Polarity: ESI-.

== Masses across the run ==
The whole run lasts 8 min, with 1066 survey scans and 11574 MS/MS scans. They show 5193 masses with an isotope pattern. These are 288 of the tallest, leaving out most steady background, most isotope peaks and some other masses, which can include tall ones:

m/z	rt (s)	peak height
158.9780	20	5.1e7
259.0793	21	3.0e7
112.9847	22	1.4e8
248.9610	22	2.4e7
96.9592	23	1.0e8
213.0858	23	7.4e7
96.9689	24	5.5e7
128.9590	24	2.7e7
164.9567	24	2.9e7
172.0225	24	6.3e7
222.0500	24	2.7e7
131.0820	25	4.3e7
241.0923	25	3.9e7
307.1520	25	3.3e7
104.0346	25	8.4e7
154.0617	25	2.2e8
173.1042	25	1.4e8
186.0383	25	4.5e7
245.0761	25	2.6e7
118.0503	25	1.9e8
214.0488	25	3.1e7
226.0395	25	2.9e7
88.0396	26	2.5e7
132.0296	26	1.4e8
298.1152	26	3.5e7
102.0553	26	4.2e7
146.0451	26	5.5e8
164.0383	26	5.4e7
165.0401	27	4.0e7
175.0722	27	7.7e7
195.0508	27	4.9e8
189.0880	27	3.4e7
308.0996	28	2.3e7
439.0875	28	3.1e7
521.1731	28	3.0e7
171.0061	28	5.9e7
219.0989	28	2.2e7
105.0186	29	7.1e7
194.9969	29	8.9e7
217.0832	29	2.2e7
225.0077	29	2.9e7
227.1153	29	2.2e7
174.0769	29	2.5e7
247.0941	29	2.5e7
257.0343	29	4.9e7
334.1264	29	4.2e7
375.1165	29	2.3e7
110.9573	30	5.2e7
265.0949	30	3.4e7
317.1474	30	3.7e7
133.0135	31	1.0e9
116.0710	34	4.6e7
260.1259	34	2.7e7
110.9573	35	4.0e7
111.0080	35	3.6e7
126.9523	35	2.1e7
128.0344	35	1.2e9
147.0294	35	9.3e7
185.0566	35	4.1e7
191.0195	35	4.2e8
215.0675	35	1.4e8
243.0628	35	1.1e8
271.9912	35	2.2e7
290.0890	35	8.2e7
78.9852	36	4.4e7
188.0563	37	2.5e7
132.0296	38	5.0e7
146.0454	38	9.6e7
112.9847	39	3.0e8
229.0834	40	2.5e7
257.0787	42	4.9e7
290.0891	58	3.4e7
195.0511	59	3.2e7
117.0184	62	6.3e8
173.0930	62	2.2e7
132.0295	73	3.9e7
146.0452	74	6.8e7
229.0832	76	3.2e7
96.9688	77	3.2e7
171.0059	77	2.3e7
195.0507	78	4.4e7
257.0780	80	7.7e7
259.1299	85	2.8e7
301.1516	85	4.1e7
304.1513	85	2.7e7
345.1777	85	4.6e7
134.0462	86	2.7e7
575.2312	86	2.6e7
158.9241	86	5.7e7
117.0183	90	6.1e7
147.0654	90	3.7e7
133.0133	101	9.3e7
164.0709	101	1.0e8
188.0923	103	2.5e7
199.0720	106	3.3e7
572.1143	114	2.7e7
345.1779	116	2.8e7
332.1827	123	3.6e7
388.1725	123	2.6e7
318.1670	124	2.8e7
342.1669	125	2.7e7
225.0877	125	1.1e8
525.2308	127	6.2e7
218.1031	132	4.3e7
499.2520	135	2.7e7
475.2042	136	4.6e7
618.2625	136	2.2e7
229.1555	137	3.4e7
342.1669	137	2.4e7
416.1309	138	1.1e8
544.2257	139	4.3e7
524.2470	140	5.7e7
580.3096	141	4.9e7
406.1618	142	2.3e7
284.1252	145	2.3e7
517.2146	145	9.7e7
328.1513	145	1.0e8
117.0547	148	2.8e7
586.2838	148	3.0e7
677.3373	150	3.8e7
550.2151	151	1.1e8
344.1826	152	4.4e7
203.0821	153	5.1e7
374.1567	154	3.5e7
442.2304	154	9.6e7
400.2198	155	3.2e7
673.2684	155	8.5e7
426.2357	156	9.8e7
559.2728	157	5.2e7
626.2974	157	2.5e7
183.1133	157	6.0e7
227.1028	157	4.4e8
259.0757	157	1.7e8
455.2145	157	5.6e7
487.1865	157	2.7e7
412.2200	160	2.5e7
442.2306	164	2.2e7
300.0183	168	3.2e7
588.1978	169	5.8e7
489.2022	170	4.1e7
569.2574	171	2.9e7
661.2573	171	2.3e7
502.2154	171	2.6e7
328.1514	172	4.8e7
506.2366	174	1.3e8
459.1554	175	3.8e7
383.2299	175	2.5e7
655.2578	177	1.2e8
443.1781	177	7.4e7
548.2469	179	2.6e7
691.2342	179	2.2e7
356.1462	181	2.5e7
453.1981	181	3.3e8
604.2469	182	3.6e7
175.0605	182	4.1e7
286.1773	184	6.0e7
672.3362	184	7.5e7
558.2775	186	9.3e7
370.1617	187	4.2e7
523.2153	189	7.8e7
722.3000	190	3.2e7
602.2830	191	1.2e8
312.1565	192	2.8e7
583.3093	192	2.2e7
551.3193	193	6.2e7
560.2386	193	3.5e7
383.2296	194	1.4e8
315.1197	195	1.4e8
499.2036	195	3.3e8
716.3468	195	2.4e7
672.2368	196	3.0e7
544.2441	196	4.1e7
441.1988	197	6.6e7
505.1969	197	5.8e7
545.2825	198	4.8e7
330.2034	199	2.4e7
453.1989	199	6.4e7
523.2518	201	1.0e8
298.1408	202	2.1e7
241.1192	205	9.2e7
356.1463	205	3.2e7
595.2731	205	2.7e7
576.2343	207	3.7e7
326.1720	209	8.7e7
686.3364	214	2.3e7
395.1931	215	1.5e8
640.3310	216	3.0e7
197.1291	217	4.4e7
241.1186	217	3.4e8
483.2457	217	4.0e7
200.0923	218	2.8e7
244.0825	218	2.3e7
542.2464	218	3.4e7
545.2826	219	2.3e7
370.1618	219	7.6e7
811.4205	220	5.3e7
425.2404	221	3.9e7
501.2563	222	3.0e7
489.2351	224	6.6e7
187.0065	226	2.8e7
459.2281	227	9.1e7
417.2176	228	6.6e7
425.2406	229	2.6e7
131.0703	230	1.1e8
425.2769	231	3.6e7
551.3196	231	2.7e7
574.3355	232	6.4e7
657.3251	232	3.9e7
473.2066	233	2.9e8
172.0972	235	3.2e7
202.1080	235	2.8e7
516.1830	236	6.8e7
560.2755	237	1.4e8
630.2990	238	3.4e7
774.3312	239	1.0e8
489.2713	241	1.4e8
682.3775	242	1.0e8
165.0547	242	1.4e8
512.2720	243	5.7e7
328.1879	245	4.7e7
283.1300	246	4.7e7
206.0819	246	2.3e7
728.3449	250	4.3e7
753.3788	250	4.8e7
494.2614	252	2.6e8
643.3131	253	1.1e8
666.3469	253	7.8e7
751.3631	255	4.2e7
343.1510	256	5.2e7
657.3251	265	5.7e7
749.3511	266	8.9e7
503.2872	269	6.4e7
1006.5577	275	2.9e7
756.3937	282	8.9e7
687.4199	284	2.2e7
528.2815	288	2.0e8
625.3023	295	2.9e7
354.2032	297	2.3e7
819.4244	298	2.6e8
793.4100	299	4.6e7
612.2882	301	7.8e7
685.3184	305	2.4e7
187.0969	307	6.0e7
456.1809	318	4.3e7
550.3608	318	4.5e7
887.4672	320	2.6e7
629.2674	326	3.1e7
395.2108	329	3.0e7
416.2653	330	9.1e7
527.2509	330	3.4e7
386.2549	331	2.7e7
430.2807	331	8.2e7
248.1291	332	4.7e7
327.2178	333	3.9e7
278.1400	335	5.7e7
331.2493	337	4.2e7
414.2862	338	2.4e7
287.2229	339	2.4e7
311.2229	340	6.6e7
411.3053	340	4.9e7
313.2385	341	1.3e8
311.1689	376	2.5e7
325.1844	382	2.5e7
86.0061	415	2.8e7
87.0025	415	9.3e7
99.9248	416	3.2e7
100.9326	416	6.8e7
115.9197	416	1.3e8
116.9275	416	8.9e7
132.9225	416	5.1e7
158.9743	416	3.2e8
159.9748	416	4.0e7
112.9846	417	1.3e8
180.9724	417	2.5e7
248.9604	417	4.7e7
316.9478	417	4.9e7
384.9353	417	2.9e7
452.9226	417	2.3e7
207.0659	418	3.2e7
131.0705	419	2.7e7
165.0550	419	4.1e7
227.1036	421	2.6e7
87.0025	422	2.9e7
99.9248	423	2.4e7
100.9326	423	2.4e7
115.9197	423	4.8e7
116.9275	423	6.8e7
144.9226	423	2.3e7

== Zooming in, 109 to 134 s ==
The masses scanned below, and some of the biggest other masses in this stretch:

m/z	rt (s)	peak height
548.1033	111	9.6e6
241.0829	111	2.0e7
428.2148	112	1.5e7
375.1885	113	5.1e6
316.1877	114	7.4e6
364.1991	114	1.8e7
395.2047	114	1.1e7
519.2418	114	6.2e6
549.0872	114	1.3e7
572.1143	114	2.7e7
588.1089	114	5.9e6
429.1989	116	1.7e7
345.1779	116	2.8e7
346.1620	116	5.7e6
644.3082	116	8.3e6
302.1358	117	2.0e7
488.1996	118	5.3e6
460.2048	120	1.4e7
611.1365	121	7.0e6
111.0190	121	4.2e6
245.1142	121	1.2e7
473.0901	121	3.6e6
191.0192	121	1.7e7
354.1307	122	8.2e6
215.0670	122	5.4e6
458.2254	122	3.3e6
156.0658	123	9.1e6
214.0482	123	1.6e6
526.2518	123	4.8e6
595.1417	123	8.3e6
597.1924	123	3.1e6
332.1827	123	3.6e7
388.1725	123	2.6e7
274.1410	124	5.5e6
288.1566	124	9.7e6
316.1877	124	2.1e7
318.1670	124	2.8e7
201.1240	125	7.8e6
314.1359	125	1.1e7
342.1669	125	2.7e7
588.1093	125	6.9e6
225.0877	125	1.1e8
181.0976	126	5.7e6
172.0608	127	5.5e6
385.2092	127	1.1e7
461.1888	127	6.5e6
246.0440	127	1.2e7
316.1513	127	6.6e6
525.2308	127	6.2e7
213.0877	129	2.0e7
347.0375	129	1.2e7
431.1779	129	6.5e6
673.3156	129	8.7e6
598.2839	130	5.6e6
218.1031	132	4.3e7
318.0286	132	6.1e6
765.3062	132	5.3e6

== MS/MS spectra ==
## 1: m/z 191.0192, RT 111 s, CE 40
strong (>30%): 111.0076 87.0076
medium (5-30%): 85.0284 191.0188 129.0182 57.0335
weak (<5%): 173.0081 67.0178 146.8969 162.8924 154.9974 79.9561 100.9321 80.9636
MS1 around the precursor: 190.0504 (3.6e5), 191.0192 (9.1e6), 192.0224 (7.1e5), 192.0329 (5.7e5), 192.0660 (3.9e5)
C6H8O7, seen as [M-H]-. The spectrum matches Citric acid, O=C(O)CC(O)(CC(=O)O)C(=O)O (MSI level 2).
Peaks: 57.0335 = C3H5O- (C3H2O6 lost) | 85.0284 = C4H5O2- (C2H2O5 lost) | 87.0076 = C3H3O3- (C3H4O4 lost) | 111.0076 = C5H3O3- (CH4O4 lost) | 129.0182 = C5H5O4- (CH2O3 lost) | 173.0081 = C6H5O6- (H2O lost) | 191.0188 = C6H7O7- (precursor)

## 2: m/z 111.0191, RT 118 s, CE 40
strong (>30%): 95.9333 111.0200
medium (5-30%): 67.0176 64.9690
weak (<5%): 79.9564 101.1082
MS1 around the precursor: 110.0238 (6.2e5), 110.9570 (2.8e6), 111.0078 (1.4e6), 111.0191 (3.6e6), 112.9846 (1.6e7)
Ion formula C4H3N2O2-; adduct and structure open. May be an in-source fragment. The spectrum may be mixed.

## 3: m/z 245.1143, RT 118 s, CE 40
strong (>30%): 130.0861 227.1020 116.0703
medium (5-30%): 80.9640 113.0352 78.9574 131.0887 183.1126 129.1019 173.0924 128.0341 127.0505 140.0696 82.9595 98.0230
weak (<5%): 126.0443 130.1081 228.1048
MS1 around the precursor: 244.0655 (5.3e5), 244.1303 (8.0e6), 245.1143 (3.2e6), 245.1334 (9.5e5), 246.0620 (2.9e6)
Likely formula C10H18N2O5 ([M-H]-, ion C10H17N2O5-). Estimated probability 0.98. Likely class: Carboxylic acids and derivatives.
Structure candidates for C10H18N2O5 [M-H]-, most likely first: Asp-Ile, CCC(C)C(NC(=O)C(N)CC(=O)O)C(=O)O 15% | something else 85%
Peaks: 98.0230 = C4H4NO2- (C6H13NO3 lost) | 113.0352 = C4H5N2O2- (C6H12O3 lost) | 116.0703 = C5H10NO2- (C5H7NO3 lost) | 127.0505 = C5H7N2O2- (C5H10O3 lost) | 128.0341 = C5H6NO3- (C5H11NO2 lost) | 129.1019 = C6H13N2O- (C4H4O4 lost) | 130.0861 = C6H12NO2- (C4H5NO3 lost) | 140.0696 = C7H10NO2- (C3H7NO3 lost) | 173.0924 = C7H13N2O3- (C3H4O2 lost) | 183.1126 = C9H15N2O2- (CH2O3 lost) | 227.1020 = C10H15N2O4- (H2O lost)

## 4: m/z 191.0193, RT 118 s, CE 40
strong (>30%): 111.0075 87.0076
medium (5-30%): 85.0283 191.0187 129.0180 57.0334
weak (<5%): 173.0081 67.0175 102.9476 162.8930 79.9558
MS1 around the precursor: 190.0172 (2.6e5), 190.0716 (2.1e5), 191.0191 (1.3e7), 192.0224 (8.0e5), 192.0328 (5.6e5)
Level 2: Citric acid | C6H8O7 | [M-H]- | O=C(O)CC(O)(CC(=O)O)C(=O)O.
Peaks: 57.0334 = C3H5O- (C3H2O6 lost) | 85.0283 = C4H5O2- (C2H2O5 lost) | 87.0076 = C3H3O3- (C3H4O4 lost) | 111.0075 = C5H3O3- (CH4O4 lost) | 129.0180 = C5H5O4- (CH2O3 lost) | 173.0081 = C6H5O6- (H2O lost) | 191.0187 = C6H7O7- (precursor)

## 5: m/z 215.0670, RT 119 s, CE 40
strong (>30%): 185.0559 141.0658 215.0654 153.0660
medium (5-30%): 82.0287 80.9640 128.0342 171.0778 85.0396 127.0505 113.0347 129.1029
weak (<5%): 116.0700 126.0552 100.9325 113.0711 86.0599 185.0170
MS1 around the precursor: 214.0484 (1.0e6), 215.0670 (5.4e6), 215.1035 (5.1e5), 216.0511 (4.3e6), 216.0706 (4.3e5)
[M-H]- of C8H12N2O5; probably O=C1CCC(C(=O)NC(CO)C(=O)O)N1 or a near isomer. Estimated probability 0.71.
Peaks: 82.0287 = C4H4NO- (C4H7NO4 lost) | 85.0396 = C3H5N2O- (C5H6O4 lost) | 113.0347 = C4H5N2O2- (C4H6O3 lost) | 113.0711 = C5H9N2O- (C3H2O4 lost) | 116.0700 = C5H10NO2- (C3HNO3 lost) | 126.0552 = C6H8NO2- (C2H3NO3 lost) | 127.0505 = C5H7N2O2- (C3H4O3 lost) | 128.0342 = C5H6NO3- (C3H5NO2 lost) | 141.0658 = C6H9N2O2- (C2H2O3 lost) | 153.0660 = C7H9N2O2- (CH2O3 lost) | 185.0559 = C7H9N2O4- (CH2O lost) | 215.0654 = C8H11N2O5- (precursor)

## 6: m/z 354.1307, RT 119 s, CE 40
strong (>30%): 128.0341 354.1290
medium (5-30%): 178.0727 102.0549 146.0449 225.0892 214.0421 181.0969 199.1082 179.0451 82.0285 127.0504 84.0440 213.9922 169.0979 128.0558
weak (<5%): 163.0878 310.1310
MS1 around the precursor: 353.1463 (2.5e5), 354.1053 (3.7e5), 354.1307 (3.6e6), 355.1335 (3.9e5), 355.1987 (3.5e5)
Likely formula C15H21N3O7 ([M-H]-, ion C15H20N3O7-). Estimated probability 0.94.
Structure candidates for C15H21N3O7 [M-H]-, most likely first: O=C(O)CCC(NC(=O)C1CCCN1C(=O)C1CCC(=O)N1)C(=O)O (in silico) 23% | something else 77%
Peaks: 82.0285 = C4H4NO- | 84.0440 = C4H6NO- | 102.0549 = C4H8NO2- | 127.0504 = C5H7N2O2- | 128.0341 = C5H6NO3- | 146.0449 = C5H8NO4- | 169.0979 = C8H13N2O2- (C7H7NO5 lost) | 179.0451 = C8H7N2O3- (C7H13NO4 lost) | 181.0969 = C9H13N2O2- (C6H7NO5 lost) | 199.1082 = C9H15N2O3- (C6H5NO4 lost) | 354.1290 = C15H20N3O7- (precursor)

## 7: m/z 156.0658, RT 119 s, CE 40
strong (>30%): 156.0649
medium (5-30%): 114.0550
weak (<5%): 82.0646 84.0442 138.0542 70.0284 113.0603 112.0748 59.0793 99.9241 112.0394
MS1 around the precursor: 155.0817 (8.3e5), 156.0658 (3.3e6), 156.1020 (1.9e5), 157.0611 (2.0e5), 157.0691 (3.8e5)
Ion formula C7H10NO3-; adduct and structure open. May be an in-source fragment. Estimated probability 0.97.
Peaks: 70.0284 = C3H4NO- (C4H6O2 lost) | 82.0646 = C5H8N- (C2H2O3 lost) | 84.0442 = C4H6NO- (C3H4O2 lost) | 112.0394 = C5H6NO2- (C2H4O lost) | 112.0748 = C6H10NO- (CO2 lost) | 113.0603 = C6H9O2- (HNCO lost) | 114.0550 = C5H8NO2- (C2H2O lost) | 138.0542 = C7H8NO2- (H2O lost) | 156.0649 = C7H10NO3- (precursor)

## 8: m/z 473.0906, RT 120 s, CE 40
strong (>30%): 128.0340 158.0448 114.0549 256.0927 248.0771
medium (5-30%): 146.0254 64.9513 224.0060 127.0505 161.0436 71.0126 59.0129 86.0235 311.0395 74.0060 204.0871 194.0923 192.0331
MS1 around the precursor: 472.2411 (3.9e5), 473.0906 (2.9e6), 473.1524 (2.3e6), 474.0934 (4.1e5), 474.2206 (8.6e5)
By mass alone: 128.0340 C5H6NO3-, 114.0549 C5H8NO2-, 86.0235 C3H4NO2-, 71.0126 C3H3O2-, 59.0129 C2H3O2-. Tentative formulas, best first: C15H25N2O11S2-, score 0.23.

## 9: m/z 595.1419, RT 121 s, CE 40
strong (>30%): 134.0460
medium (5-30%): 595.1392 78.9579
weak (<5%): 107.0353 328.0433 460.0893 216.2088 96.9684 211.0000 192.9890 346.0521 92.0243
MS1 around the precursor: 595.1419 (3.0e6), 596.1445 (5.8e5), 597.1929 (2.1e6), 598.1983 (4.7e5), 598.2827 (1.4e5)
Tentatively Nc1ncnc2c1ncn2C1OC(COP(=O)(O)OC2C(CO)OC(n3cnc4c(N)ncnc43)C2O)C(O)C1O or a related isomer (C20H25N10O10P, [M-H]-). Estimated probability 0.53.
Structure candidates for C20H25N10O10P [M-H]-, most likely first: Nc1ncnc2c1ncn2C1OC(COP(=O)(O)OC2C(CO)OC(n3cnc4c(N)ncnc43)C2O)C(O)C1O 41% | Nc1ncnc2c1ncn2C1OC(COP(=O)(O)OCC2OC(n3cnc4c(N)ncnc43)C(O)C2O)C(O)C1O 9% | Nc1ncnc2c1ncn2C1OC(COP(=O)(O)OC2C(O)C(CO)OC2n2cnc3c(N)ncnc32)C(O)C1O 8% | COC1OC(n2cnc3c(N)ncnc32)C(O)C1OP(=O)(O)OCC1OC(n2cnc3c(N)ncnc32)C(O)C1O 6% | something else 36%
Peaks: 78.9579 = O3P- | 595.1392 = C20H24N10O10P- (precursor)

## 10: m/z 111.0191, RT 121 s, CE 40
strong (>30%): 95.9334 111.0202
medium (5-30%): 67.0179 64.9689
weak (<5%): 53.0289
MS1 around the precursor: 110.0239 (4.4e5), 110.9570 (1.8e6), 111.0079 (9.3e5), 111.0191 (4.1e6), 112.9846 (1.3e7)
Ion formula C4H3N2O2-; adduct and structure open. May be an in-source fragment.

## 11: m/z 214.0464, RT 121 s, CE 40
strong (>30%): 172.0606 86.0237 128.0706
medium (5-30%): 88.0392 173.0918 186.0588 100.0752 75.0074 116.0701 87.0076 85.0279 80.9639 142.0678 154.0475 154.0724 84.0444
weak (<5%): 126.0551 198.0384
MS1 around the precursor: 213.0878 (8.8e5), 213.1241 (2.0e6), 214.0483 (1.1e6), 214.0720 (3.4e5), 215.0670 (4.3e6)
By mass alone: 116.0701 C5H10NO2-, 88.0392 C3H6NO2-, 87.0076 C3H3O3-, 86.0237 C3H4NO2-, 84.0444 C4H6NO-, 75.0074 C2H3O3-.

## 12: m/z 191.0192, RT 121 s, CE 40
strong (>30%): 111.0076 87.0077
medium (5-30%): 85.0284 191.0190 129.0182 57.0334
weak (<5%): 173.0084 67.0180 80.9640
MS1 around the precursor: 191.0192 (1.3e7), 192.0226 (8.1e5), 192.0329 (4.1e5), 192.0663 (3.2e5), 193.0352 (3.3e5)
C6H8O7, seen as [M-H]-. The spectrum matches Citric acid, O=C(O)C(O)(CC(=O)O)CC(=O)O (MSI level 2).
Peaks: 57.0334 = C3H5O- (C3H2O6 lost) | 85.0284 = C4H5O2- (C2H2O5 lost) | 87.0077 = C3H3O3- (C3H4O4 lost) | 111.0076 = C5H3O3- (CH4O4 lost) | 129.0182 = C5H5O4- (CH2O3 lost) | 173.0084 = C6H5O6- (H2O lost) | 191.0190 = C6H7O7- (precursor)

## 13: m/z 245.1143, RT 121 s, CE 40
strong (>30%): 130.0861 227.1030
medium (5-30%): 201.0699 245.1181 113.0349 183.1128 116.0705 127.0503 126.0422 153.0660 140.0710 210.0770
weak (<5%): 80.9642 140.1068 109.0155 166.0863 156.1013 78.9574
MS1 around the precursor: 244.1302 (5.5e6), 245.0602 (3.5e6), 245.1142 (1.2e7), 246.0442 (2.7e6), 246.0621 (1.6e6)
Likely formula C10H18N2O5 ([M-H]-, ion C10H17N2O5-). Estimated probability 0.96.
Structure candidates for C10H18N2O5 [M-H]-, most likely first: aspartylleucine, CC(C)CC(NC(=O)C(N)CC(=O)O)C(=O)O 16% | Asp-Ile, CCC(C)C(NC(=O)C(N)CC(=O)O)C(=O)O 14% | something else 70%
Peaks: 113.0349 = C4H5N2O2- (C6H12O3 lost) | 116.0705 = C5H10NO2- (C5H7NO3 lost) | 127.0503 = C5H7N2O2- (C5H10O3 lost) | 130.0861 = C6H12NO2- (C4H5NO3 lost) | 140.0710 = C7H10NO2- (C3H7NO3 lost) | 140.1068 = C8H14NO- (C2H3NO4 lost) | 153.0660 = C7H9N2O2- (C3H8O3 lost) | 183.1128 = C9H15N2O2- (CH2O3 lost) | 210.0770 = C10H12NO4- (H2O + NH3 lost) | 227.1030 = C10H15N2O4- (H2O lost)

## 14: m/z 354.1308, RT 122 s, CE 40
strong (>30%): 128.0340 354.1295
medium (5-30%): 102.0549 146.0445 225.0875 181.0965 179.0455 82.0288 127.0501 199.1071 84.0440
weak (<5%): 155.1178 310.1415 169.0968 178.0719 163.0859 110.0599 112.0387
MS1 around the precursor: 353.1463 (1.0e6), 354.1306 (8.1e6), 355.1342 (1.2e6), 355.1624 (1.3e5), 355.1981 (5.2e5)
Likely formula C15H21N3O7 ([M-H]-, ion C15H20N3O7-). Estimated probability 0.97.
Structure candidates for C15H21N3O7 [M-H]-, most likely first: O=C(O)CCC(NC(=O)C1CCCN1C(=O)C1CCC(=O)N1)C(=O)O (in silico) 23% | something else 77%
Peaks: 82.0288 = C4H4NO- | 84.0440 = C4H6NO- | 102.0549 = C4H8NO2- | 127.0501 = C5H7N2O2- | 128.0340 = C5H6NO3- | 146.0445 = C5H8NO4- | 155.1178 = C8H15N2O- (C7H5NO6 lost) | 169.0968 = C8H13N2O2- (C7H7NO5 lost) | 179.0455 = C8H7N2O3- (C7H13NO4 lost) | 181.0965 = C9H13N2O2- (C6H7NO5 lost) | 199.1071 = C9H15N2O3- (C6H5NO4 lost) | 225.0875 = C10H13N2O4- (C5H7NO3 lost) | 354.1295 = C15H20N3O7- (precursor)

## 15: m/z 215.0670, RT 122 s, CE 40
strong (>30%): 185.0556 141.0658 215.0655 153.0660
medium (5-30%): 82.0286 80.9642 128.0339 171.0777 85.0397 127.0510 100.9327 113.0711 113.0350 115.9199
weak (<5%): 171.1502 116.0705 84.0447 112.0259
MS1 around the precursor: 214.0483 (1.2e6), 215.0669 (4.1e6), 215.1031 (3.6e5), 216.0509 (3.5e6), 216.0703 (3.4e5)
[M-H]- of C8H12N2O5; probably O=C1CCC(C(=O)NC(CO)C(=O)O)N1 or a near isomer. Estimated probability 0.71.
Peaks: 82.0286 = C4H4NO- (C4H7NO4 lost) | 84.0447 = C4H6NO- (C4H5NO4 lost) | 85.0397 = C3H5N2O- (C5H6O4 lost) | 113.0350 = C4H5N2O2- (C4H6O3 lost) | 113.0711 = C5H9N2O- (C3H2O4 lost) | 116.0705 = C5H10NO2- (C3HNO3 lost) | 127.0510 = C5H7N2O2- (C3H4O3 lost) | 128.0339 = C5H6NO3- (C3H5NO2 lost) | 141.0658 = C6H9N2O2- (C2H2O3 lost) | 153.0660 = C7H9N2O2- (CH2O3 lost) | 185.0556 = C7H9N2O4- (CH2O lost) | 215.0655 = C8H11N2O5- (precursor)

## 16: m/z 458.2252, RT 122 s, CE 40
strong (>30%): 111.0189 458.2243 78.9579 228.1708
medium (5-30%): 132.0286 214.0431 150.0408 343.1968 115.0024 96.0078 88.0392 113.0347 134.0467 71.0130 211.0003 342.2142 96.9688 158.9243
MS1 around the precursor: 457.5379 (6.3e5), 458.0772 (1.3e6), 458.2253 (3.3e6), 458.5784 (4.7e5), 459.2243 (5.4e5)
By mass alone: 115.0024 C4H3O4-, 88.0392 C3H6NO2-, 71.0130 C3H3O2-.

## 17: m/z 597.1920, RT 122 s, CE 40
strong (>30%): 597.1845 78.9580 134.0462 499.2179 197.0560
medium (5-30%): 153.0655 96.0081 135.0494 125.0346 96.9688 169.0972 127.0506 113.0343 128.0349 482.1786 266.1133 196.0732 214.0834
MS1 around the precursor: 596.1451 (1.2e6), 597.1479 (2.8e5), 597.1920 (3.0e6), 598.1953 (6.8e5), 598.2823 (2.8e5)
By mass alone: 96.0081 C4H2NO2-.

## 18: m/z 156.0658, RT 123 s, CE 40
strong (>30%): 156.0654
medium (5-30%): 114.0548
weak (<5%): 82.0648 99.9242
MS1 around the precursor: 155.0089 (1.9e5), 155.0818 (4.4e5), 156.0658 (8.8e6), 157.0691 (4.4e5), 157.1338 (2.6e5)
Ion formula C7H10NO3-; adduct and structure open. May be an in-source fragment. Estimated probability 0.97.
Peaks: 82.0648 = C5H8N- (C2H2O3 lost) | 114.0548 = C5H8NO2- (C2H2O lost) | 156.0654 = C7H10NO3- (precursor)

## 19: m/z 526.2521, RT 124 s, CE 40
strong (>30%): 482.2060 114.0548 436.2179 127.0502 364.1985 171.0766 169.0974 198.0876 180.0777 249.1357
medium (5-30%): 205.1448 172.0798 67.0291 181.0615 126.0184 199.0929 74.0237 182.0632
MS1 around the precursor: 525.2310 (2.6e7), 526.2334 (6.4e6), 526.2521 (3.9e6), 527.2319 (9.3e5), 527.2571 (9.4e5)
Likely formula C23H37N5O9 ([M-H]-, ion C23H36N5O9-). Estimated probability 0.93. Likely class: Carboxylic acids and derivatives. This scan alone may not settle the call. The spectrum may be mixed.
Peaks: 67.0291 = C3H3N2- | 74.0237 = C2H4NO2- | 114.0548 = C5H8NO2- | 126.0184 = C5H4NO3- | 127.0502 = C5H7N2O2- | 169.0974 = C8H13N2O2- | 171.0766 = C7H11N2O3- | 181.0615 = C8H9N2O3- | 198.0876 = C8H12N3O3- | 199.0929 = C5H15N2O6- | 205.1448 = C11H17N4- | 249.1357 = C17H17N2- | 436.2179 = C20H30N5O6- (C3H6O3 lost) | 482.2060 = C22H32N3O9- (CH4N2 lost)

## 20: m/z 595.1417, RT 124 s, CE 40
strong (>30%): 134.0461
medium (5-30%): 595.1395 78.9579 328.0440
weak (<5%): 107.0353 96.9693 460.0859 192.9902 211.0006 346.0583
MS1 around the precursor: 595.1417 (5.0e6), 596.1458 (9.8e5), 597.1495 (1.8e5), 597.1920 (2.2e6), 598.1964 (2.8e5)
Tentatively Nc1ncnc2c1ncn2C1OC(COP(=O)(O)OC2C(CO)OC(n3cnc4c(N)ncnc43)C2O)C(O)C1O or a related isomer (C20H25N10O10P, [M-H]-). Estimated probability 0.53.
Structure candidates for C20H25N10O10P [M-H]-, most likely first: Nc1ncnc2c1ncn2C1OC(COP(=O)(O)OC2C(CO)OC(n3cnc4c(N)ncnc43)C2O)C(O)C1O 41% | Nc1ncnc2c1ncn2C1OC(COP(=O)(O)OCC2OC(n3cnc4c(N)ncnc43)C(O)C2O)C(O)C1O 9% | Nc1ncnc2c1ncn2C1OC(COP(=O)(O)OC2C(O)C(CO)OC2n2cnc3c(N)ncnc32)C(O)C1O 8% | COC1OC(n2cnc3c(N)ncnc32)C(O)C1OP(=O)(O)OCC1OC(n2cnc3c(N)ncnc32)C(O)C1O 6% | something else 36%
Peaks: 78.9579 = O3P- | 134.0461 = C5H4N5- | 595.1395 = C20H24N10O10P- (precursor)

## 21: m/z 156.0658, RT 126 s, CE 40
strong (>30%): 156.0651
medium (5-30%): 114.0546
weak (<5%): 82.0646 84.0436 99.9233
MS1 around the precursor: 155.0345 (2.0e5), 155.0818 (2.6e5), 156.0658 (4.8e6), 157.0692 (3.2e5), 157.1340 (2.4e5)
N-acetylproline, CC(=O)N1CCCC1C(=O)O; C7H11NO3, [M-H]-. No standard was run. Estimated probability 0.94.
Structure candidates for C7H11NO3 [M-H]-, most likely first: N-acetylproline, CC(=O)N1CCCC1C(=O)O 94% | something else 6%
Peaks: 82.0646 = C5H8N- (C2H2O3 lost) | 84.0436 = C4H6NO- (C3H4O2 lost) | 114.0546 = C5H8NO2- (C2H2O lost) | 156.0651 = C7H10NO3- (precursor)

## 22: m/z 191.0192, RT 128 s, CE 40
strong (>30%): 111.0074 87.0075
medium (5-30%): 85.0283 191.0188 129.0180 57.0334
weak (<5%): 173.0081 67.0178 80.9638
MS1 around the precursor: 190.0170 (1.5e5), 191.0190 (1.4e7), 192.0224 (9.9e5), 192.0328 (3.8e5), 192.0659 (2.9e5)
Level 2: Citric acid | C6H8O7 | [M-H]- | C(=O)(O)CC(O)(CC(=O)O)C(=O)O.
Peaks: 57.0334 = C3H5O- (C3H2O6 lost) | 85.0283 = C4H5O2- (C2H2O5 lost) | 87.0075 = C3H3O3- (C3H4O4 lost) | 111.0074 = C5H3O3- (CH4O4 lost) | 129.0180 = C5H5O4- (CH2O3 lost) | 173.0081 = C6H5O6- (H2O lost) | 191.0188 = C6H7O7- (precursor)

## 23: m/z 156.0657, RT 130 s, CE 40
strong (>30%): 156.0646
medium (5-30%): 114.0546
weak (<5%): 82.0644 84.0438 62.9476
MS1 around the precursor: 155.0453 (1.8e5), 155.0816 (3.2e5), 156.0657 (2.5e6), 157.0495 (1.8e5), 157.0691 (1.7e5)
Ion formula C7H10NO3-; adduct and structure open. Estimated probability 0.97. Likely class: Carboxylic acids and derivatives. May be an in-source fragment.
Peaks: 82.0644 = C5H8N- (C2H2O3 lost) | 84.0438 = C4H6NO- (C3H4O2 lost) | 114.0546 = C5H8NO2- (C2H2O lost) | 156.0646 = C7H10NO3- (precursor)

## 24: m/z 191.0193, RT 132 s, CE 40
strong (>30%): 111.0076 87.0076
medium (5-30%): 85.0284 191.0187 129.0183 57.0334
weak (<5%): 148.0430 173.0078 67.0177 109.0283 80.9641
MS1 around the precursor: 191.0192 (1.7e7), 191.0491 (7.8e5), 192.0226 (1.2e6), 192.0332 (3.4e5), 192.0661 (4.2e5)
Putatively Citric acid (C6H8O7, [M-H]-): OC(=O)CC(O)(CC(=O)O)C(=O)O.
Peaks: 57.0334 = C3H5O- (C3H2O6 lost) | 85.0284 = C4H5O2- (C2H2O5 lost) | 87.0076 = C3H3O3- (C3H4O4 lost) | 111.0076 = C5H3O3- (CH4O4 lost) | 129.0183 = C5H5O4- (CH2O3 lost) | 173.0078 = C6H5O6- (H2O lost) | 191.0187 = C6H7O7- (precursor)

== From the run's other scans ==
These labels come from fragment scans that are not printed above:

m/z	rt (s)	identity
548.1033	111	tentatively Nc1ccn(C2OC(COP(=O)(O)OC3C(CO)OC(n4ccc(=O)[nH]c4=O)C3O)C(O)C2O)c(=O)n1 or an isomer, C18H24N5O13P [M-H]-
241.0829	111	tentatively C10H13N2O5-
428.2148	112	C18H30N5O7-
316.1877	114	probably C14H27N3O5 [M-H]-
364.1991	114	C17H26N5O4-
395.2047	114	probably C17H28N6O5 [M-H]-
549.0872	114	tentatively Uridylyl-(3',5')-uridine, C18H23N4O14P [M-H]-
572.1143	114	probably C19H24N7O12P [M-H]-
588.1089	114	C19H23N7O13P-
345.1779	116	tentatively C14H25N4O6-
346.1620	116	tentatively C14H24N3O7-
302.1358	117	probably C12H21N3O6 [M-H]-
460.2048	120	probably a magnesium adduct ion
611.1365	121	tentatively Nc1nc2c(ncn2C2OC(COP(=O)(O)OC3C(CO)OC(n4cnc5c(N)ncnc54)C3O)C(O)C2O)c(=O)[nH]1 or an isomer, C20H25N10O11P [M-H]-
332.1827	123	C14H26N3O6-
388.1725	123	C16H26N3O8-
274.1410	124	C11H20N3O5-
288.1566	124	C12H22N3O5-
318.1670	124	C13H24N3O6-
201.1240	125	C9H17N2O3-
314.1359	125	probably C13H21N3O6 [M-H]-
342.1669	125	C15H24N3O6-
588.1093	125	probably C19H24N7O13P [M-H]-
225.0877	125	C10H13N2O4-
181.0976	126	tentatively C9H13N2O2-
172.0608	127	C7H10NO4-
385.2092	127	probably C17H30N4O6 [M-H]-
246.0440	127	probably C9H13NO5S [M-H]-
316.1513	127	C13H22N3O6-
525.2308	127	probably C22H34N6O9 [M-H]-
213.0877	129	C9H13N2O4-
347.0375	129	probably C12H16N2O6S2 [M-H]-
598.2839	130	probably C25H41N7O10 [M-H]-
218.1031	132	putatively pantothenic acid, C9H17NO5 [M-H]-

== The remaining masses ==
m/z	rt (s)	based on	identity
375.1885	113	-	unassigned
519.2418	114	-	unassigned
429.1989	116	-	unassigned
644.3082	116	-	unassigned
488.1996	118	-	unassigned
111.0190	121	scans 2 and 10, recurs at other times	probably C4H3N2O2- (the spectrum may be mixed) (perhaps background, or a peak's tail)
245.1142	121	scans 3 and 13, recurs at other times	probably C10H18N2O5 [M-H]- (perhaps background, or a peak's tail)
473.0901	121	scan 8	unassigned
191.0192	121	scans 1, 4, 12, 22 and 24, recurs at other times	putatively Citric acid, C6H8O7 [M-H]- (perhaps background, or a peak's tail)
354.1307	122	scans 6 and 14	probably C15H21N3O7 [M-H]-
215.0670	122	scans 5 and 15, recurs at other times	likely O=C1CCC(C(=O)NC(CO)C(=O)O)N1 or an isomer, C8H12N2O5 [M-H]- (perhaps background, or a peak's tail)
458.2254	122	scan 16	unassigned
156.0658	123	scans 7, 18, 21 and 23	N-acetylproline, C7H11NO3 [M-H]-
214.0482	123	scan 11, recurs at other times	unassigned (perhaps background, or a peak's tail)
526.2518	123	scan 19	probably C23H37N5O9 [M-H]- (the spectrum may be mixed)
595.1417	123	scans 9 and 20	tentatively Nc1ncnc2c1ncn2C1OC(COP(=O)(O)OC2C(CO)OC(n3cnc4c(N)ncnc43)C2O)C(O)C1O or an isomer, C20H25N10O10P [M-H]-
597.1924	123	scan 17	unassigned
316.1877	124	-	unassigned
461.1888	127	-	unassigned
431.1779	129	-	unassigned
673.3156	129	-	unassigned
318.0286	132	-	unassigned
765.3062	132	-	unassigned